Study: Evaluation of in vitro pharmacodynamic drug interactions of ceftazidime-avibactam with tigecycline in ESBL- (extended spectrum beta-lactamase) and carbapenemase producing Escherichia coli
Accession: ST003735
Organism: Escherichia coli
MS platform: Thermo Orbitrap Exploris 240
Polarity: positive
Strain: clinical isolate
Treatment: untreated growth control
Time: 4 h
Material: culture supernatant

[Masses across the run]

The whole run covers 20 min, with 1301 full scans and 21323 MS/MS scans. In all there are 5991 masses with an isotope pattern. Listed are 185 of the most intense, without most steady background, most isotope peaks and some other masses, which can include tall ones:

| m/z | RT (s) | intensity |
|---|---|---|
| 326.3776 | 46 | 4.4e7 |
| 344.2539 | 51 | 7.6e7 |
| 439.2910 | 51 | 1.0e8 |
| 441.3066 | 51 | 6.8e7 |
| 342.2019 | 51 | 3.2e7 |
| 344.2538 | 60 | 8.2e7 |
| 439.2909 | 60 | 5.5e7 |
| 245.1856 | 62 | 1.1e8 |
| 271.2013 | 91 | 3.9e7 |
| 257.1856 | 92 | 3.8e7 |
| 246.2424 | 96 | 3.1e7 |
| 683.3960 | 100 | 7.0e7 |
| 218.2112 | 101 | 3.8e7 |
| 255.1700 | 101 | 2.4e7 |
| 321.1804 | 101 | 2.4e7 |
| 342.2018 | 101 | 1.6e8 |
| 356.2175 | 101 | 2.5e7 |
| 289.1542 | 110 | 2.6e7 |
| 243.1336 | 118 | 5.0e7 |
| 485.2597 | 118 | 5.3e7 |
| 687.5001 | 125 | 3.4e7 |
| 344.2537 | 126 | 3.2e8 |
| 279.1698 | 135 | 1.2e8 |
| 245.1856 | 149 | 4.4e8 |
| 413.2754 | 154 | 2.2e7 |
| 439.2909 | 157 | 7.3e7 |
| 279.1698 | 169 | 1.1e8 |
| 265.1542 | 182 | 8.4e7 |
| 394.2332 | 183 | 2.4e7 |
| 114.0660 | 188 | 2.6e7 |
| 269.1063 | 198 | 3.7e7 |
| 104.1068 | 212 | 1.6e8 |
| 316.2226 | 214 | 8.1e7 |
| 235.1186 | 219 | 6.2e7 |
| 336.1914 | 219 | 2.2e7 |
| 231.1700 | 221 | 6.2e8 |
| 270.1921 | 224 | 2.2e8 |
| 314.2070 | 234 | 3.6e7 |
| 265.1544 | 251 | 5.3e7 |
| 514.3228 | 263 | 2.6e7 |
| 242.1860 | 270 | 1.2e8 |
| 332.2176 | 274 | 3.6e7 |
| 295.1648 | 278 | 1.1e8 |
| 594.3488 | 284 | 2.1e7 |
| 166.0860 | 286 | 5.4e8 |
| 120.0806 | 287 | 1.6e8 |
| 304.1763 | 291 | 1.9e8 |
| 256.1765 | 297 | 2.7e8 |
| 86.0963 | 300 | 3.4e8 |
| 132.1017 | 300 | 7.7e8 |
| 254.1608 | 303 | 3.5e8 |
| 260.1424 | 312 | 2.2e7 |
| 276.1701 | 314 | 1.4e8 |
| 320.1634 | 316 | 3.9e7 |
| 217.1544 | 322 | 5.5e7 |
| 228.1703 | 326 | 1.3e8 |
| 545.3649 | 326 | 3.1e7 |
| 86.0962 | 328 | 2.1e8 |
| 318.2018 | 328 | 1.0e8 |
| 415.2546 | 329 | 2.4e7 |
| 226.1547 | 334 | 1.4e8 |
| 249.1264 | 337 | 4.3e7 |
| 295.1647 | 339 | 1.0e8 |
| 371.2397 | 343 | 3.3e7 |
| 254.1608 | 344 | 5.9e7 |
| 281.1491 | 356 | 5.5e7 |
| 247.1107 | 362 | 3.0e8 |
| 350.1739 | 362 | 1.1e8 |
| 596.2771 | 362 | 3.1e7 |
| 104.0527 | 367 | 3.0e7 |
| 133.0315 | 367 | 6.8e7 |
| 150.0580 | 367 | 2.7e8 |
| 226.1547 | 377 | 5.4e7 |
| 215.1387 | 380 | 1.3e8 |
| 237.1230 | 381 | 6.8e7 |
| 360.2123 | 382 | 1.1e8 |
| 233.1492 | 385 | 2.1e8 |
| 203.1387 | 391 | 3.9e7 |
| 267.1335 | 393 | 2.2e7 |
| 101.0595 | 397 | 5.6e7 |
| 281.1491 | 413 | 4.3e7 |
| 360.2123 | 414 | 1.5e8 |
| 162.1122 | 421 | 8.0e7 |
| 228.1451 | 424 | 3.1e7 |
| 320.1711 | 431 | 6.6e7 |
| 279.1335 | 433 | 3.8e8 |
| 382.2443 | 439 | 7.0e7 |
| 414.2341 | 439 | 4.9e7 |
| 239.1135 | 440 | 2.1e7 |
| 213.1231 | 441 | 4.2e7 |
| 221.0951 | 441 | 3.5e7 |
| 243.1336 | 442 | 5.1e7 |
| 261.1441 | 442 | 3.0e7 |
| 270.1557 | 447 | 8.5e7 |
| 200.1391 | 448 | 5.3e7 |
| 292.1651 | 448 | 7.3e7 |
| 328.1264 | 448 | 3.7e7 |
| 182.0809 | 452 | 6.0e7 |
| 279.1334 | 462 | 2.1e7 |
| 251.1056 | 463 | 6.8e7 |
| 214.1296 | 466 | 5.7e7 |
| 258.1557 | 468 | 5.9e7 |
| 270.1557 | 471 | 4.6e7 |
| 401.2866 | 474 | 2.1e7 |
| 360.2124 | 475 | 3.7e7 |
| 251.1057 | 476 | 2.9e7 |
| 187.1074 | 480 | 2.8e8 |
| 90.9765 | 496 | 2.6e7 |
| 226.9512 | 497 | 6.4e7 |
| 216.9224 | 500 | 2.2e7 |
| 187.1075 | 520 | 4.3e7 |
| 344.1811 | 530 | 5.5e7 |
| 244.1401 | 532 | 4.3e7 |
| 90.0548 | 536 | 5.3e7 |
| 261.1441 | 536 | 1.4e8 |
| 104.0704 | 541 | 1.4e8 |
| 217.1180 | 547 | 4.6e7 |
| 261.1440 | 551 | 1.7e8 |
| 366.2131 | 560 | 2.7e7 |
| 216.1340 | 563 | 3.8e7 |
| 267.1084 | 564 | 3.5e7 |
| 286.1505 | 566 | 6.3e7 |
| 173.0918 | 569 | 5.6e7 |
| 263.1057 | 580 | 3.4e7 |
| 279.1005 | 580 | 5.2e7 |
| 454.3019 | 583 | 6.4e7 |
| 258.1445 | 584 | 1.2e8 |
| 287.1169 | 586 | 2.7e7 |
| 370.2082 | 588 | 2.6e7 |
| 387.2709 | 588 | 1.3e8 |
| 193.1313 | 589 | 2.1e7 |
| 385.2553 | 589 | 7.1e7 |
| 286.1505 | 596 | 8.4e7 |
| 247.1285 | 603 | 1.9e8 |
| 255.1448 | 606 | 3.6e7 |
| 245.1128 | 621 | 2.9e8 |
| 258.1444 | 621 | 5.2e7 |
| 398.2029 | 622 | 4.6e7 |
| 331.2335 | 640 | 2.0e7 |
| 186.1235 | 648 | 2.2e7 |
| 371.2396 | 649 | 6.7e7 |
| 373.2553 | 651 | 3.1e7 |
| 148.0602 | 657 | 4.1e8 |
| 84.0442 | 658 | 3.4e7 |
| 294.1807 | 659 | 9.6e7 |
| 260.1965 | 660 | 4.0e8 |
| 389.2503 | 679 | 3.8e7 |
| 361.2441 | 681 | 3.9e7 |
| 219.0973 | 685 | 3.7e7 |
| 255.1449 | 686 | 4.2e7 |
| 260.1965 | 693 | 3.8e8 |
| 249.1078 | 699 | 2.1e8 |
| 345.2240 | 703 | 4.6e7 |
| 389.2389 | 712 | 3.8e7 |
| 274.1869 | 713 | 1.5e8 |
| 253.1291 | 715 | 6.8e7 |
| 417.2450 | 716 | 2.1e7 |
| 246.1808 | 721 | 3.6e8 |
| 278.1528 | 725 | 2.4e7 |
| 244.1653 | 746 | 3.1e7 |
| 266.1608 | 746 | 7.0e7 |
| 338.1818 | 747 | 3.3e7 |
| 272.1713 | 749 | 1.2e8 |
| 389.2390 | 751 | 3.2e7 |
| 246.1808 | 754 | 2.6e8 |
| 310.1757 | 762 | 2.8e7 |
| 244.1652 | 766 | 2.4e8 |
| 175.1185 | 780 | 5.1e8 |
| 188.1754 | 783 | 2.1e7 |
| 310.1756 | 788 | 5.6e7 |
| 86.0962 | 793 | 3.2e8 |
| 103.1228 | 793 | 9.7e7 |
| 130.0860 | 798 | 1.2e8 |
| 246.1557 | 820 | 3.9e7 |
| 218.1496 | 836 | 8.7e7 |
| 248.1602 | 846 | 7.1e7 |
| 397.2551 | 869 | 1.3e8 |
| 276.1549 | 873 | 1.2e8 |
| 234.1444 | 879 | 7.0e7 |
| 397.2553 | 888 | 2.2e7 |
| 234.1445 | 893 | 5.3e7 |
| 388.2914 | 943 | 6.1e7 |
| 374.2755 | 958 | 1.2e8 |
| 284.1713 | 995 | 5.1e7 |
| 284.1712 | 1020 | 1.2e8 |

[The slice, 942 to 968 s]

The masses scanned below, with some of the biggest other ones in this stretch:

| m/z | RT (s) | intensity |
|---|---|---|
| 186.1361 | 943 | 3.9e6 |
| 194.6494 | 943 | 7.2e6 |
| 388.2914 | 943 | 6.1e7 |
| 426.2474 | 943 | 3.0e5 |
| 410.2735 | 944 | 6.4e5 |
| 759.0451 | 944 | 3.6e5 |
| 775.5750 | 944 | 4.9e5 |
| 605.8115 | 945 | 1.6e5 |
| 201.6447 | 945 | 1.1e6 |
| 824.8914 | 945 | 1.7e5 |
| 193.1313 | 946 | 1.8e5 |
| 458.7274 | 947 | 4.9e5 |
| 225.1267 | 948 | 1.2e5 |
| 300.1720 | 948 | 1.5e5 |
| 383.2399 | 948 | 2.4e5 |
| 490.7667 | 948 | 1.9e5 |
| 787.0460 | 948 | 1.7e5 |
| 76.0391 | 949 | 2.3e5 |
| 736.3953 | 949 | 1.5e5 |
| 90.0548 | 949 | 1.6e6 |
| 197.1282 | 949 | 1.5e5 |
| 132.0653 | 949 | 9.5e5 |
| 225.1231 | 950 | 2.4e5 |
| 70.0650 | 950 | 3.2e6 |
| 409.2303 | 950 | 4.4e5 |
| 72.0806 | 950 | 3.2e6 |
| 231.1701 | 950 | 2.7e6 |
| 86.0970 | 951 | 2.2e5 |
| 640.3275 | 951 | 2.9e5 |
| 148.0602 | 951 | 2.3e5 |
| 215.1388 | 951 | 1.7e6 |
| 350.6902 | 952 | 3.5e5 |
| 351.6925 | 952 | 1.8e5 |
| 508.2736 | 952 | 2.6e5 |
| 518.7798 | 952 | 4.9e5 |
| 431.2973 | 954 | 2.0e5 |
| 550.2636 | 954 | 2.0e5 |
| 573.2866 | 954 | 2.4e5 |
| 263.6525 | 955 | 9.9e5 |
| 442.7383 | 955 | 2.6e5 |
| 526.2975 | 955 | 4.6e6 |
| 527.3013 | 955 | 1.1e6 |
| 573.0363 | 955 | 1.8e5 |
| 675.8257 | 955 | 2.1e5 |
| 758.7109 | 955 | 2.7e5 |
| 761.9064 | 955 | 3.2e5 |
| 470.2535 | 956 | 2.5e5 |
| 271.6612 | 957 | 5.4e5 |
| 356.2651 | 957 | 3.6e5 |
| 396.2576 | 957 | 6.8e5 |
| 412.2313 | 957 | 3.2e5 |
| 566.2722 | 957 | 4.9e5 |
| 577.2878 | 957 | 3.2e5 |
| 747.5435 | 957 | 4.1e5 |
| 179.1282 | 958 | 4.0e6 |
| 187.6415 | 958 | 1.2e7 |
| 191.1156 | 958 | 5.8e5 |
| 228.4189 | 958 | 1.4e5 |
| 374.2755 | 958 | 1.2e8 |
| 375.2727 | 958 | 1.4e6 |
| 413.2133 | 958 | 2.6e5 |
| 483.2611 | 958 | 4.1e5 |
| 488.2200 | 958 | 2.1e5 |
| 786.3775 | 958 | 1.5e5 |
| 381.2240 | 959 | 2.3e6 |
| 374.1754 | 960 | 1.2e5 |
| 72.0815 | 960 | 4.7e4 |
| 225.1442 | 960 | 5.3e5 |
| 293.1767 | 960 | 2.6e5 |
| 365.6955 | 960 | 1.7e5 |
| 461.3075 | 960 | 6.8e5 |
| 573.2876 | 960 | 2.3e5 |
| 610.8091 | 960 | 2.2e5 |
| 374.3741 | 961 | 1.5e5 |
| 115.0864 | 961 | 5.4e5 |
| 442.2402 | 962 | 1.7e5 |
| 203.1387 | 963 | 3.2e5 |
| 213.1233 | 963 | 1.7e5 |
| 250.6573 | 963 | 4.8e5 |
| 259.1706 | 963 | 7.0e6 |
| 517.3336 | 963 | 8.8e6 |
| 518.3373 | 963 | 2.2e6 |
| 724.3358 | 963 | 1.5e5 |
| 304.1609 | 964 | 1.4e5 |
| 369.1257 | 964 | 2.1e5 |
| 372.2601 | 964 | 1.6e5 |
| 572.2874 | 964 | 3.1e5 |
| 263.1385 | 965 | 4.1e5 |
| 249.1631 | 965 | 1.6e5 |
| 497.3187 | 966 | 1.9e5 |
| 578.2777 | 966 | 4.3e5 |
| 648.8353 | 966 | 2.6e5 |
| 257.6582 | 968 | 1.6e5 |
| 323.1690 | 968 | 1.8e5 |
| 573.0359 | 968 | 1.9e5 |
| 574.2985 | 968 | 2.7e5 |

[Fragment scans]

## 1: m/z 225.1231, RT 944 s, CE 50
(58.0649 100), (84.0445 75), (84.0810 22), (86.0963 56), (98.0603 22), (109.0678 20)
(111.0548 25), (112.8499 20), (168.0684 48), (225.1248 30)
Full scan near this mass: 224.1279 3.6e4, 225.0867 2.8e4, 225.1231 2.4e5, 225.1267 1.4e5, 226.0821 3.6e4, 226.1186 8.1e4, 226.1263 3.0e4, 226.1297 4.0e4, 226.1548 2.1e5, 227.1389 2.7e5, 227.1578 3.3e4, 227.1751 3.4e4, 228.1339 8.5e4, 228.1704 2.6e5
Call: The ion is C11H17N2O3+. A better scan would help confirm this.
Peak assignments: 58.0649 C3H8N+ | 84.0445 C4H6NO+ | 84.0810 C5H10N+ | 86.0963 C5H12N+ | 98.0603 C5H8NO+ | 111.0548 C5H7N2O+ | 225.1248 C11H17N2O3+ precursor

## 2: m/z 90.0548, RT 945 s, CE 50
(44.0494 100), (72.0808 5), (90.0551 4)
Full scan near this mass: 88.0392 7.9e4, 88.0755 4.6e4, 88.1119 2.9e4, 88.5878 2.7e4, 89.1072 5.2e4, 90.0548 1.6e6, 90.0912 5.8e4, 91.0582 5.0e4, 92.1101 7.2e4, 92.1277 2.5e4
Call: Tentatively Alanine, CC(N)C(=O)O (C3H7NO2, [M+H]+).
Peak assignments: 44.0494 C2H6N+ (CH2O2 lost) | 90.0551 C3H8NO2+ precursor
Possible structures for C3H7NO2 [M+H]+ (probability): 0.51 Alanine, CC(N)C(=O)O | 0.13 Sarcosine, CNCC(=O)O | 0.36 other

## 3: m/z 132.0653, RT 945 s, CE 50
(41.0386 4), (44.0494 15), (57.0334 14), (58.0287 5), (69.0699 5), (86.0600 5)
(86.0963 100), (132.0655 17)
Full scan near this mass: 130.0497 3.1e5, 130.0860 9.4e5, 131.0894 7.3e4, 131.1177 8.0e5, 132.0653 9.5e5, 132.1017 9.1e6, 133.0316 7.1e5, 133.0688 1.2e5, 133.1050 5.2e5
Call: The ion is C5H10NO3+. Some main peaks are unassigned, so the spectrum may be mixed. The spectrum may be mixed.

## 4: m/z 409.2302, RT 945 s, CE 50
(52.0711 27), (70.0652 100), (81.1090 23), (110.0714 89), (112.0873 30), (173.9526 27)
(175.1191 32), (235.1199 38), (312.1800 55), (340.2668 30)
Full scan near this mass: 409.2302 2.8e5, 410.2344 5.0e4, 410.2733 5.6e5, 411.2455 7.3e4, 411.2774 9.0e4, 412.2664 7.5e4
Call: C17H29N8O4+; most likely C17H28N8O4 as [M+H]+. No structure assigned.
Peak assignments: 70.0652 C4H8N+ | 110.0714 C5H8N3+ | 112.0873 C5H10N3+ | 175.1191 C6H15N4O2+ | 312.1800 C15H20N8+•
Possible structures for C17H28N8O4 [M+H]+ (probability): 0.16 NC(N)=NCCCC(NC(=O)C(Cc1cnc[nH]1)NC(=O)C1CCCN1)C(=O)O | 0.08 NC(N)=NCCCC(N)C(=O)NC(Cc1cnc[nH]1)C(=O)N1CCCC1C(=O)O | 0.76 other

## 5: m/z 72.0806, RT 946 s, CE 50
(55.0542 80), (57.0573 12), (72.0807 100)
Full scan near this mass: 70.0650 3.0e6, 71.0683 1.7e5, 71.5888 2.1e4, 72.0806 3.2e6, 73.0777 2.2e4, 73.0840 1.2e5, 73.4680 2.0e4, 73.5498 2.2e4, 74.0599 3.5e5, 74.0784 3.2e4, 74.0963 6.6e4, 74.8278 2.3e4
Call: The ion is C4H10N+. May be an in-source fragment.
Peak assignments: 55.0542 C4H7+ (NH3 lost) | 72.0807 C4H10N+ precursor

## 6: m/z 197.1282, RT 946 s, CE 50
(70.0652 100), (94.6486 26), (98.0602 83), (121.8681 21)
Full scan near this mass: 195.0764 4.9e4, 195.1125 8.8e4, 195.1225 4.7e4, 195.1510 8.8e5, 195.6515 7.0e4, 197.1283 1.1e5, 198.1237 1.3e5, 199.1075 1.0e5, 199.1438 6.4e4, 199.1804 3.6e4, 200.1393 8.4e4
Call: C10H17N2O2+; most likely C10H16N2O2 as [M+H]+. No structure assigned.
Peak assignments: 70.0652 C4H8N+ | 98.0602 C5H8NO+ (C5H9NO lost)

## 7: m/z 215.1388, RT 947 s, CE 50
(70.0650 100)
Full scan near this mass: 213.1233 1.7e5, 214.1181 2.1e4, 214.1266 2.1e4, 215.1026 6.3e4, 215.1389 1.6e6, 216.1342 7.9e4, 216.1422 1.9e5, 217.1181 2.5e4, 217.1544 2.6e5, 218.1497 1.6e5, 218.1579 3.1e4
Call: [M+H]+ of C10H18N2O3; probably H-Pro-Val-OH, CC(C)C(NC(=O)C1CCCN1)C(=O)O or a near isomer. Class: Carboxylic acids and derivatives.
Peak assignments: 70.0650 C4H8N+

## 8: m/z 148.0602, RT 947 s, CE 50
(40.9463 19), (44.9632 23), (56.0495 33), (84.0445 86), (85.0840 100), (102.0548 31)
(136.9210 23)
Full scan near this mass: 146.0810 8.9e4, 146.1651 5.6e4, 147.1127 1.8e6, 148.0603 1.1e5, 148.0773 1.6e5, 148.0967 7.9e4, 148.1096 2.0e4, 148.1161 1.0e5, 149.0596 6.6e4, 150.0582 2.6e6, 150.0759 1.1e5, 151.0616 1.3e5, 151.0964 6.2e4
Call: The ion is C5H10NO4+. A better scan would help confirm this. Some main peaks are unassigned, so the spectrum may be mixed. The spectrum may be mixed.

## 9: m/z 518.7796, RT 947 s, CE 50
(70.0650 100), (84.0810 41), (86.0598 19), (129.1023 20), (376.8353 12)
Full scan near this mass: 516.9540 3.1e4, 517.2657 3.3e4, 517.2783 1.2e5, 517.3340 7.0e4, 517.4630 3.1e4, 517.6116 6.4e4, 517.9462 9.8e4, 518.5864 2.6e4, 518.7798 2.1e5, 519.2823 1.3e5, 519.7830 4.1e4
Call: Low-mass fragments fit 129.1023 C6H13N2O+, 86.0598 C4H8NO+, 84.0810 C5H10N+, 70.0650 C4H8N+. Commonly read as 84.0810 (lysine or pipecolate immonium), 70.0650 (proline immonium), though other structures fit. Formula: undetermined. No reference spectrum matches.

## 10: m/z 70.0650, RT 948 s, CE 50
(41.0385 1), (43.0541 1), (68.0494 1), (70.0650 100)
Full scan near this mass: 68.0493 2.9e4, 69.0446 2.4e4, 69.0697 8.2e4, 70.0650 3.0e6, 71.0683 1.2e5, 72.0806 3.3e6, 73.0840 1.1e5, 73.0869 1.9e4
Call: The ion is C4H8N+.
Peak assignments: 41.0385 C3H5+ (CH3N lost) | 43.0541 C3H7+ (HCN lost) | 70.0650 C4H8N+ precursor

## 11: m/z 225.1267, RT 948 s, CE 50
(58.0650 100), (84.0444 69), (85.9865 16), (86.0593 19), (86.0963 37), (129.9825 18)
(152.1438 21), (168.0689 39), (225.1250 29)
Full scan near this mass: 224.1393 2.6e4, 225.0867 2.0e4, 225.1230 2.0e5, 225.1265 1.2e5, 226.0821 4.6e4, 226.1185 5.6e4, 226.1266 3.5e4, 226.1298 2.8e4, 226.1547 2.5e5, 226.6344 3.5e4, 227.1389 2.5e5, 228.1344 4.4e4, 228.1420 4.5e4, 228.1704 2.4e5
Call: The ion is C8H21N2O3S+. A better scan would help confirm this. The spectrum may be mixed.
Peak assignments: 58.0650 C3H8N+ | 84.0444 C4H6NO+ | 86.0593 C4H8NO+ | 86.0963 C5H12N+ | 168.0689 C5H14NO3S+ (C3H7N lost) | 225.1250 C8H21N2O3S+ precursor

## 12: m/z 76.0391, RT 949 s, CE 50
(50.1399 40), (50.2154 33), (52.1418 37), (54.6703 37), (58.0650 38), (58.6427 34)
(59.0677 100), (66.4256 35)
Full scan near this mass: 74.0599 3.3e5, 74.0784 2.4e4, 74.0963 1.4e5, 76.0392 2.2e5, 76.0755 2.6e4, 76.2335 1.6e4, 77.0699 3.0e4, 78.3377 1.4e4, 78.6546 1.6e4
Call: Best ion formula, uncertain: C2H6NO2+. Some main peaks are unassigned, so the spectrum may be mixed.

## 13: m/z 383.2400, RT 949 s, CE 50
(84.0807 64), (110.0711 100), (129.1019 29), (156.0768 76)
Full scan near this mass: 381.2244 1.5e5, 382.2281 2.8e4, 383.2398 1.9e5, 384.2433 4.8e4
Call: Tentatively CC(C)C(NC(=O)C(N)CCCCN)C(=O)NC(Cc1cnc[nH]1)C(=O)O or a related isomer (C17H30N6O4, [M+H]+). Class: Polypeptides.
Peak assignments: 84.0807 C5H10N+ | 110.0711 C5H8N3+ | 129.1019 C6H13N2O+ | 156.0768 C6H10N3O2+

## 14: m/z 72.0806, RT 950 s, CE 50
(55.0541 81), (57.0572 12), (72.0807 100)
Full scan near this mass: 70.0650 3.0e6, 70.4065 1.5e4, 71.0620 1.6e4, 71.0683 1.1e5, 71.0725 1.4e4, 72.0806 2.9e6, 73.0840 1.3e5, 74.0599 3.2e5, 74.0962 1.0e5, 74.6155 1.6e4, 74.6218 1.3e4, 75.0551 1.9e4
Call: The ion is C4H10N+. May be an in-source fragment.
Peak assignments: 55.0541 C4H7+ (NH3 lost) | 72.0807 C4H10N+ precursor

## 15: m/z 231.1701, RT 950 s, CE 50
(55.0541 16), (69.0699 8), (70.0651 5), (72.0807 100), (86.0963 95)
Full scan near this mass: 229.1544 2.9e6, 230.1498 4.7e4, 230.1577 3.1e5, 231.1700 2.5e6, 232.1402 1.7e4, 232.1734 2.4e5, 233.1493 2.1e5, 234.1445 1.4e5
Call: Tentatively ValylIsoleucine, CCC(C)C(NC(=O)C(N)C(C)C)C(=O)O or a related isomer (C11H22N2O3, [M+H]+). Class: Carboxylic acids and derivatives.
Peak assignments: 55.0541 C4H7+ | 69.0699 C5H9+ | 70.0651 C4H8N+ | 72.0807 C4H10N+ | 86.0963 C5H12N+

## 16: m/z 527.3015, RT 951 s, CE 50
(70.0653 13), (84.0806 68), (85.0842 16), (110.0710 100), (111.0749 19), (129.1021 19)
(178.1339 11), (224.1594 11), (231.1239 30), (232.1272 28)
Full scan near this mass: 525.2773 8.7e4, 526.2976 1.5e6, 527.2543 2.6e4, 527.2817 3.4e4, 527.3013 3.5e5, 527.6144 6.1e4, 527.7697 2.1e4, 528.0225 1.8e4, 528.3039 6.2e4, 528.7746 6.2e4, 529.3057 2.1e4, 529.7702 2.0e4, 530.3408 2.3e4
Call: C23H40N7O7+; most likely C23H39N7O7 as [M+H]+. No structure assigned. What was isolated is the M+1 isotope of that ion.

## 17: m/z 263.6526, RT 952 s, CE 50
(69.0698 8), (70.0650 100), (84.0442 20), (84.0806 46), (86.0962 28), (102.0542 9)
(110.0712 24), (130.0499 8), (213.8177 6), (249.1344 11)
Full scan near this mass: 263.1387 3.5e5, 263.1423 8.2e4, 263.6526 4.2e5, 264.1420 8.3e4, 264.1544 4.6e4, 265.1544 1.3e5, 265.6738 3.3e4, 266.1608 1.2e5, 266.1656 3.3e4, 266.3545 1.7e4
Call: Formula: undetermined. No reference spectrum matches.

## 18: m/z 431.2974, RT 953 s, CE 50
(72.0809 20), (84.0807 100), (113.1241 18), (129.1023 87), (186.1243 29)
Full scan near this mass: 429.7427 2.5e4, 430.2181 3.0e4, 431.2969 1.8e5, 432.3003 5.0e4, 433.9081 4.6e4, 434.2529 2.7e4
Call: C19H39N6O5+; most likely C19H38N6O5 as [M+H]+. No structure assigned. Class: Polypeptides.
Peak assignments: 72.0809 C4H10N+ | 84.0807 C5H10N+ | 129.1023 C6H13N2O+ | 186.1243 C8H16N3O2+

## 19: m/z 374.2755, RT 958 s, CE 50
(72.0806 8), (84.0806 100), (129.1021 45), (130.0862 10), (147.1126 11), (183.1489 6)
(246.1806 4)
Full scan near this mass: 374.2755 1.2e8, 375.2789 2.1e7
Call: Tentatively lysylvalyllysine, CC(C)C(NC(=O)C(N)CCCCN)C(=O)NC(CCCCN)C(=O)O or a related isomer (C17H35N5O4, [M+H]+). Class: Polypeptides.
Peak assignments: 72.0806 C4H10N+ | 84.0806 C5H10N+ | 129.1021 C6H13N2O+ | 130.0862 C6H12NO2+ | 147.1126 C6H15N2O2+ | 183.1489 C10H19N2O+ | 246.1806 C11H24N3O3+

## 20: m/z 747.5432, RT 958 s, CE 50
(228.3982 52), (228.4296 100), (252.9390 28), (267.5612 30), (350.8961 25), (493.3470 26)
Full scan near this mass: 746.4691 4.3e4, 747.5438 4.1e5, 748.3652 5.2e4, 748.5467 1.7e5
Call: Best ion formula, uncertain: C34H71N10O8+. Another ion of the same compound would help confirm this. Some main peaks are unassigned, so the spectrum may be mixed.

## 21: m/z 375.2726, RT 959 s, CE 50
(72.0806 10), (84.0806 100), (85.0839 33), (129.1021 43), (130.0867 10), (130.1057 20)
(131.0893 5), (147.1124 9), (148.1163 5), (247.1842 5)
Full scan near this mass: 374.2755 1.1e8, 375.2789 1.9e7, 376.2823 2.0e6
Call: Low-mass fragments fit 147.1124 C6H15N2O2+, 129.1021 C6H13N2O+, 84.0806 C5H10N+, 72.0806 C4H10N+. Commonly read as 84.0806 (lysine or pipecolate immonium), though other structures fit. Formula: undetermined. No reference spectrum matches. The spectrum may be mixed.

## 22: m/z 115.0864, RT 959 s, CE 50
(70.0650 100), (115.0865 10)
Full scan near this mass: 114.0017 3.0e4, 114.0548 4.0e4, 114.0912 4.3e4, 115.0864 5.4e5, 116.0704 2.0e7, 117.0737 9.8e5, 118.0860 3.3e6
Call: The ion is C5H11N2O+. A better scan would help confirm this.
Peak assignments: 70.0650 C4H8N+ (CH3NO lost) | 115.0865 C5H11N2O+ precursor

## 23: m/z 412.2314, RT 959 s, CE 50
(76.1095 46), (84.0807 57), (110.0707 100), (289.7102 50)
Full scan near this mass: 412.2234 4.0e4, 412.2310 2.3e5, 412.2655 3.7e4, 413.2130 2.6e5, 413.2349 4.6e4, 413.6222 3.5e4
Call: Elutes with scan 19, and together they fit one molecule, C17H35N5O4, as [M+H]+ there and [M+K]+ here. Tentatively lysylvalyllysine, CC(C)C(NC(=O)C(N)CCCCN)C(=O)NC(CCCCN)C(=O)O or a related isomer (C17H35N5O4, [M+K]+). Class: Polypeptides. Another ion of the same compound would help confirm this.
Peak assignments: 84.0807 C5H10N+ | 110.0707 C5H8N3+

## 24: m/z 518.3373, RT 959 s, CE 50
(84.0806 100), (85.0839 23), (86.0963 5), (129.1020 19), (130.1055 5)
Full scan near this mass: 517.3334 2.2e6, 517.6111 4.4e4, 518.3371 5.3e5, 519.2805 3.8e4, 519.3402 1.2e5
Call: The ion is C23H45N6O7+. Class: Polypeptides. What was isolated is the M+1 isotope of that ion.

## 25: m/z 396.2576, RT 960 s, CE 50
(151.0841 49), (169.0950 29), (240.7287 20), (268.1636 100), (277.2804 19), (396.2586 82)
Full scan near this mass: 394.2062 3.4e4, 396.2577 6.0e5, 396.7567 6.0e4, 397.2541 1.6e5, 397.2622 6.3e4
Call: Appears at about the same time as scan 19, and together they fit one molecule, C17H35N5O4, as [M+H]+ there and [M+Na]+ here. So this ion is probably C17H35N5NaO4+.
Peak assignments: 151.0841 C6H12N2NaO+ | 169.0950 C6H14N2NaO2+ | 268.1636 C11H23N3NaO3+ | 396.2586 C17H35N5NaO4+ precursor
Possible structures for C17H35N5O4 [M+Na]+ (probability): 0.22 lysylvalyllysine, CC(C)C(NC(=O)C(N)CCCCN)C(=O)NC(CCCCN)C(=O)O | 0.78 other

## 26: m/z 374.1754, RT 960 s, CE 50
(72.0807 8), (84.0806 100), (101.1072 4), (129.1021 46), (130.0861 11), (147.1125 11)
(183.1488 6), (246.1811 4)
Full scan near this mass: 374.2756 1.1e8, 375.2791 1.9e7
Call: Low-mass fragments fit 147.1125 C6H15N2O2+, 130.0861 C6H12NO2+, 129.1021 C6H13N2O+, 84.0806 C5H10N+, 72.0807 C4H10N+. Commonly read as 84.0806 (lysine or pipecolate immonium), though other structures fit. Formula: undetermined. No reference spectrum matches. The spectrum may be mixed.

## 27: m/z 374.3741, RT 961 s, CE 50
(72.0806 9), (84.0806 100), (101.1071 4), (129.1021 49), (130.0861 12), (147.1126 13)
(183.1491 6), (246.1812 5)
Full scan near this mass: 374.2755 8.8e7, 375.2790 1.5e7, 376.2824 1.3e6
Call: Low-mass fragments fit 147.1126 C6H15N2O2+, 130.0861 C6H12NO2+, 129.1021 C6H13N2O+, 84.0806 C5H10N+, 72.0806 C4H10N+. Commonly read as 84.0806 (lysine or pipecolate immonium), though other structures fit. Tentative formulas, best first: C21H48N3O2+, score 0.18. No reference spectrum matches. The spectrum may be mixed.

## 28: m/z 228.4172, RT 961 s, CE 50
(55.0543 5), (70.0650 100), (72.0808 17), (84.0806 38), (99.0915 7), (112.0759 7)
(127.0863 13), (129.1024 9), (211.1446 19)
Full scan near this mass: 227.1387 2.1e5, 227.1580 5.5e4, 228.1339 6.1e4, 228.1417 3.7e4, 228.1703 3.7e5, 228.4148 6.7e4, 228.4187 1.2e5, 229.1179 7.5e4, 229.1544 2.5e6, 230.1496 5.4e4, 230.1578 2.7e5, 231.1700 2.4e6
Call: Formula: undetermined. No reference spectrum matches. The spectrum may be mixed.

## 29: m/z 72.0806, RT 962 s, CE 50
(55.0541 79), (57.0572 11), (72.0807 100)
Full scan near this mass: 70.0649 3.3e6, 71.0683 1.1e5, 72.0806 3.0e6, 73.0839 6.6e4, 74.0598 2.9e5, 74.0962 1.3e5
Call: The ion is C4H10N+. May be an in-source fragment.
Peak assignments: 55.0541 C4H7+ (NH3 lost) | 72.0807 C4H10N+ precursor

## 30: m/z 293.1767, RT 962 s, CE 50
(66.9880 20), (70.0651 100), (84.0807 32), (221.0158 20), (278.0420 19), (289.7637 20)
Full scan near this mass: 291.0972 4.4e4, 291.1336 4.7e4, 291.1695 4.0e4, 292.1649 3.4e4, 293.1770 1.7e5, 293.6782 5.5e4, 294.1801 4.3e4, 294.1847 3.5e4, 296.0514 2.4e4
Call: Best ion formula, uncertain: C16H23N2O3+. What was isolated is the M+2 isotope of that ion.

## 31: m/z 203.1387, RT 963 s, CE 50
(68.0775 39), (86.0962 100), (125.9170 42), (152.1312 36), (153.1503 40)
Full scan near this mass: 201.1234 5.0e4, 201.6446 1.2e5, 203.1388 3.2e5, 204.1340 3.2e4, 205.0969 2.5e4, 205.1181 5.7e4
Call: C9H19N2O3+; most likely C9H18N2O3 as [M+H]+. No structure assigned.

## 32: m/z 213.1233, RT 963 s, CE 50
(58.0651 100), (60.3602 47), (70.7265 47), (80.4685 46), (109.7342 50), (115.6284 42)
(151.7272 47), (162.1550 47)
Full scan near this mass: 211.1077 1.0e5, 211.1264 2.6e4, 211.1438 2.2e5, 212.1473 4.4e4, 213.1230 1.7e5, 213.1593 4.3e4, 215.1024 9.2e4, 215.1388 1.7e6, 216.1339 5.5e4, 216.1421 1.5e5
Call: The ion is C10H17N2O3+. A better scan would help confirm this. Some main peaks are unassigned, so the spectrum may be mixed.

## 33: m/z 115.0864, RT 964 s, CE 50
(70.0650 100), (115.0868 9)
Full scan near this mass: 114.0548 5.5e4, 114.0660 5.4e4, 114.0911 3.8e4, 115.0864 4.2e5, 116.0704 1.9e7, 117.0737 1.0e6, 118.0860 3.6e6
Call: The ion is C5H11N2O+. Class: Carboxylic acids and derivatives.
Peak assignments: 70.0650 C4H8N+ (CH3NO lost) | 115.0868 C5H11N2O+ precursor
Possible structures (probability): 0.27 3-aminopiperidin-2-one, NC1CCCNC1=O as [M+H]+ | 0.27 Ornithine, NCCCC(N)C(=O)O as [M+H-H2O]+ | 0.07 prolinamide, NC(=O)C1CCCN1 as [M+H]+ | 0.39 other

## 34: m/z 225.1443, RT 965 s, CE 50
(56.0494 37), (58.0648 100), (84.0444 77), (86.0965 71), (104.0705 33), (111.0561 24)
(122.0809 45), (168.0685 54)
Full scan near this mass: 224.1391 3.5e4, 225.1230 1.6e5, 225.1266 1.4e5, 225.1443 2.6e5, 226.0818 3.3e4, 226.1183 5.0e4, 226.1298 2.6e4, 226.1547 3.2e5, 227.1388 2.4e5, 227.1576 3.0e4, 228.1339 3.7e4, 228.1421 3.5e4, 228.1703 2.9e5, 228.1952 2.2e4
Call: Tentative formulas, best first: C8H21N2O5+, score 0.80. Assuming C8H21N2O5+: peaks explained: 122.0809 C4H12NO3+, 111.0561 C5H7N2O+, 104.0705 C4H10NO2+, 86.0965 C5H12N+, 84.0444 C4H6NO+, 58.0648 C3H8N+, 56.0494 C3H6N+. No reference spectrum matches. The spectrum may be mixed.

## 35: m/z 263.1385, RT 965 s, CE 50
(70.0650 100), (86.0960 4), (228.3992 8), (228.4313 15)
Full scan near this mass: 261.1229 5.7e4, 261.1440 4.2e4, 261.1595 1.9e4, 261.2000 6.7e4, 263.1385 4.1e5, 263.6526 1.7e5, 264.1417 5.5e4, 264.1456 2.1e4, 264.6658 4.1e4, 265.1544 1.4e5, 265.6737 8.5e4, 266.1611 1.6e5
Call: Best ion formula, uncertain: C14H19N2O3+.
Peak assignments: 70.0650 C4H8N+ | 86.0960 C5H12N+
Possible structures for C14H18N2O3 [M+H]+ (probability): 0.27 Prolylyphenylalanine, O=C(O)C(Cc1ccccc1)NC(=O)C1CCCN1 | 0.73 other

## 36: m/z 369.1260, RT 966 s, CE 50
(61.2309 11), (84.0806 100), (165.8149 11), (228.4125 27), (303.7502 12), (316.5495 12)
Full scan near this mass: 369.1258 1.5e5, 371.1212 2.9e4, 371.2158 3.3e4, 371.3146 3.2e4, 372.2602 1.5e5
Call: C12H25N4O5S2+; most likely C12H24N4O5S2 as [M+H]+. No structure assigned. A better scan would help confirm this.
Peak assignments: 84.0806 C5H10N+
Possible structures for C12H24N4O5S2 [M+H]+ (probability): 0.17 NCCCCC(N)C(=O)NC(CSSCC(N)C(=O)O)C(=O)O (in silico) | 0.83 other

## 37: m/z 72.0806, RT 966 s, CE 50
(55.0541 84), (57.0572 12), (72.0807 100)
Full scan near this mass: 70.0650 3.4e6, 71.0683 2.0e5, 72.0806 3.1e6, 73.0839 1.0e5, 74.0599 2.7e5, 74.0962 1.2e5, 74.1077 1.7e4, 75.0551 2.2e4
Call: The ion is C4H10N+. May be an in-source fragment.
Peak assignments: 55.0541 C4H7+ (NH3 lost) | 72.0807 C4H10N+ precursor

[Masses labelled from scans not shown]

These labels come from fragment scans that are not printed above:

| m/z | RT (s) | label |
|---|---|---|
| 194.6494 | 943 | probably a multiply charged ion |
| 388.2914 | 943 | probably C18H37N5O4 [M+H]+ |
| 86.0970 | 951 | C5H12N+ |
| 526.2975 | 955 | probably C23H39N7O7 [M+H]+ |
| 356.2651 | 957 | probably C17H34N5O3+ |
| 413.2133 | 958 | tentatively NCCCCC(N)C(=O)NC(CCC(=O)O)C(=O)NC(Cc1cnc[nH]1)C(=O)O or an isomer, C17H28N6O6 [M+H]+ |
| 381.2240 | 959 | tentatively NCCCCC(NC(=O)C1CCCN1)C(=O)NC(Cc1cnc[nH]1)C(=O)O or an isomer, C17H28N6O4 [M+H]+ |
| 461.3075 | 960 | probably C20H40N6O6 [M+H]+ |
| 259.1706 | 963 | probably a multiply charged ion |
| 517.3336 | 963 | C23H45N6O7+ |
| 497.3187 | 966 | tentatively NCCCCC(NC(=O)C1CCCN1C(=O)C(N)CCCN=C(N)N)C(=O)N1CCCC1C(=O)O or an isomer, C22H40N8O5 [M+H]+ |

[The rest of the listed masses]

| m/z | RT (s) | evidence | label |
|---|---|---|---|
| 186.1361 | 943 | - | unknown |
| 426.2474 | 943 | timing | probably [M+K]+ of the molecule that gives 388.2914 (C18H37N5O4) |
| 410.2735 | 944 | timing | probably [M+Na]+ of the molecule that gives 388.2914 (C18H37N5O4) |
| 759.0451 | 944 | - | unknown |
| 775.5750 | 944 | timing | probably [2M+H]+ of the molecule that gives 388.2914 (C18H37N5O4) |
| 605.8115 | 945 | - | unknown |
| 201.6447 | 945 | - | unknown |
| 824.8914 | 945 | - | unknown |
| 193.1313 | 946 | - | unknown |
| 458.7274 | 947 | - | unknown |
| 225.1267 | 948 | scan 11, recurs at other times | probably C8H21N2O3S+ (the spectrum may be mixed) (perhaps background, or a peak's tail) |
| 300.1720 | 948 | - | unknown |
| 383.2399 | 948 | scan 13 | tentatively CC(C)C(NC(=O)C(N)CCCCN)C(=O)NC(Cc1cnc[nH]1)C(=O)O or an isomer, C17H30N6O4 [M+H]+ |
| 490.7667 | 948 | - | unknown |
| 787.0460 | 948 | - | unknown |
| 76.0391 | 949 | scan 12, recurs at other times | tentatively C2H6NO2+ (the spectrum may be mixed) (perhaps background, or a peak's tail) |
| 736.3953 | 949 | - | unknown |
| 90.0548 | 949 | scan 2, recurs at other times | tentatively Alanine, C3H7NO2 [M+H]+ (perhaps background, or a peak's tail) |
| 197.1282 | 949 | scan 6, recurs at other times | probably C10H16N2O2 [M+H]+ (perhaps background, or a peak's tail) |
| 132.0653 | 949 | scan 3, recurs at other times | probably C5H10NO3+ (the spectrum may be mixed) (perhaps background, or a peak's tail) |
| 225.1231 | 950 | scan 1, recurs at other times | probably C11H17N2O3+ (perhaps background, or a peak's tail) |
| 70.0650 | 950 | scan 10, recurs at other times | C4H8N+ (perhaps background, or a peak's tail) |
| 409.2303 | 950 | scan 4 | probably C17H28N8O4 [M+H]+ |
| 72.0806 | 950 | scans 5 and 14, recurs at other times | C4H10N+ (perhaps background, or a peak's tail) |
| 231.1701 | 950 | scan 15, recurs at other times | tentatively ValylIsoleucine or an isomer, C11H22N2O3 [M+H]+ (perhaps background, or a peak's tail) |
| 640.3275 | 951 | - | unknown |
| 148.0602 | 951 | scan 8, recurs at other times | probably C5H10NO4+ (the spectrum may be mixed) (perhaps background, or a peak's tail) |
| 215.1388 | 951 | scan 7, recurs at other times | likely H-Pro-Val-OH or an isomer, C10H18N2O3 [M+H]+ (perhaps background, or a peak's tail) |
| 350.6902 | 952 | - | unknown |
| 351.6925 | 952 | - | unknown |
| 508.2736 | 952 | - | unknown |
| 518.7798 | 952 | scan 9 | unknown |
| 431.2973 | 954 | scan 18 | probably C19H38N6O5 [M+H]+ |
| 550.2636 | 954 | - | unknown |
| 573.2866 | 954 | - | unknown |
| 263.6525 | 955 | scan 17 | unknown |
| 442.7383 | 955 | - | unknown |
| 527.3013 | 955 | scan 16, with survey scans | probably an isotope peak of 526.2975 |
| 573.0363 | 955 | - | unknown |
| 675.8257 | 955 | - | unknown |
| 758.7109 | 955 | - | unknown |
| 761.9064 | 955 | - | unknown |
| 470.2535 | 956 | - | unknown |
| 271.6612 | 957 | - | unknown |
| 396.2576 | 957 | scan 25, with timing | probably [M+Na]+ of the molecule that gives 374.2755 (tentatively lysylvalyllysine or an isomer) |
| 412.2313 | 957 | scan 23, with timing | probably [M+K]+ of the molecule that gives 374.2755 (tentatively lysylvalyllysine or an isomer) |
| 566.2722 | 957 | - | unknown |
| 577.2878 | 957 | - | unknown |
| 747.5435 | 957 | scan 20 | tentatively C34H71N10O8+ (the spectrum may be mixed) |
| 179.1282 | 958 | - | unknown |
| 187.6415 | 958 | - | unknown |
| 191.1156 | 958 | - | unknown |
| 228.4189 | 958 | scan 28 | unknown |
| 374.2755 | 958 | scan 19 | tentatively lysylvalyllysine or an isomer, C17H35N5O4 [M+H]+ |
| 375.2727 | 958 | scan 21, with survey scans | probably an isotope peak of 374.2755 |
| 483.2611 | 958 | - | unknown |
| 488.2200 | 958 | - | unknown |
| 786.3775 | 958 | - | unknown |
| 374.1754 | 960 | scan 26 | unknown |
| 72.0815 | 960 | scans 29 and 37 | C4H10N+ |
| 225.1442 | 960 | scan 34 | unknown |
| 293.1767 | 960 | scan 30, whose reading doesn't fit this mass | unknown |
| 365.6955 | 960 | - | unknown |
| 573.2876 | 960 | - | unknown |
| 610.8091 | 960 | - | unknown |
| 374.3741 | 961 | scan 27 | unknown |
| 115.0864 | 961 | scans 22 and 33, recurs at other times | probably C5H11N2O+ (perhaps background, or a peak's tail) |
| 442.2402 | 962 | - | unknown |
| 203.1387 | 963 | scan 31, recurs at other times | probably C9H18N2O3 [M+H]+ (perhaps background, or a peak's tail) |
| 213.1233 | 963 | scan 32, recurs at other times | probably C10H17N2O3+ (the spectrum may be mixed) (perhaps background, or a peak's tail) |
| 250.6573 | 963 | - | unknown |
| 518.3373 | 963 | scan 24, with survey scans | probably an isotope peak of 517.3336 |
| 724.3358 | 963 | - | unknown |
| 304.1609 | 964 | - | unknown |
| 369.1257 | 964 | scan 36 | probably C12H24N4O5S2 [M+H]+ |
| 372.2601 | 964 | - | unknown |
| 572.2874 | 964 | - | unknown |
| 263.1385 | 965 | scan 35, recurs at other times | tentatively C14H19N2O3+ (perhaps background, or a peak's tail) |
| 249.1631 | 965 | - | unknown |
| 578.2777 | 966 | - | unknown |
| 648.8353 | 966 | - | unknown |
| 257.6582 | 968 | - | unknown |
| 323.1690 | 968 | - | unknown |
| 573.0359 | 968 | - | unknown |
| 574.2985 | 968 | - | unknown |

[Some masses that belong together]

- At 943 s, 4 masses probably come from one molecule, C18H37N5O4: 388.2914 [M+H]+, 410.2735 [M+Na]+, 426.2474 [M+K]+ and 775.5750 [2M+H]+.
- At 958 s, 3 masses probably come from one molecule, tentatively lysylvalyllysine or an isomer (C17H35N5O4): 374.2755 [M+H]+, 396.2576 [M+Na]+ and 412.2313 [M+K]+.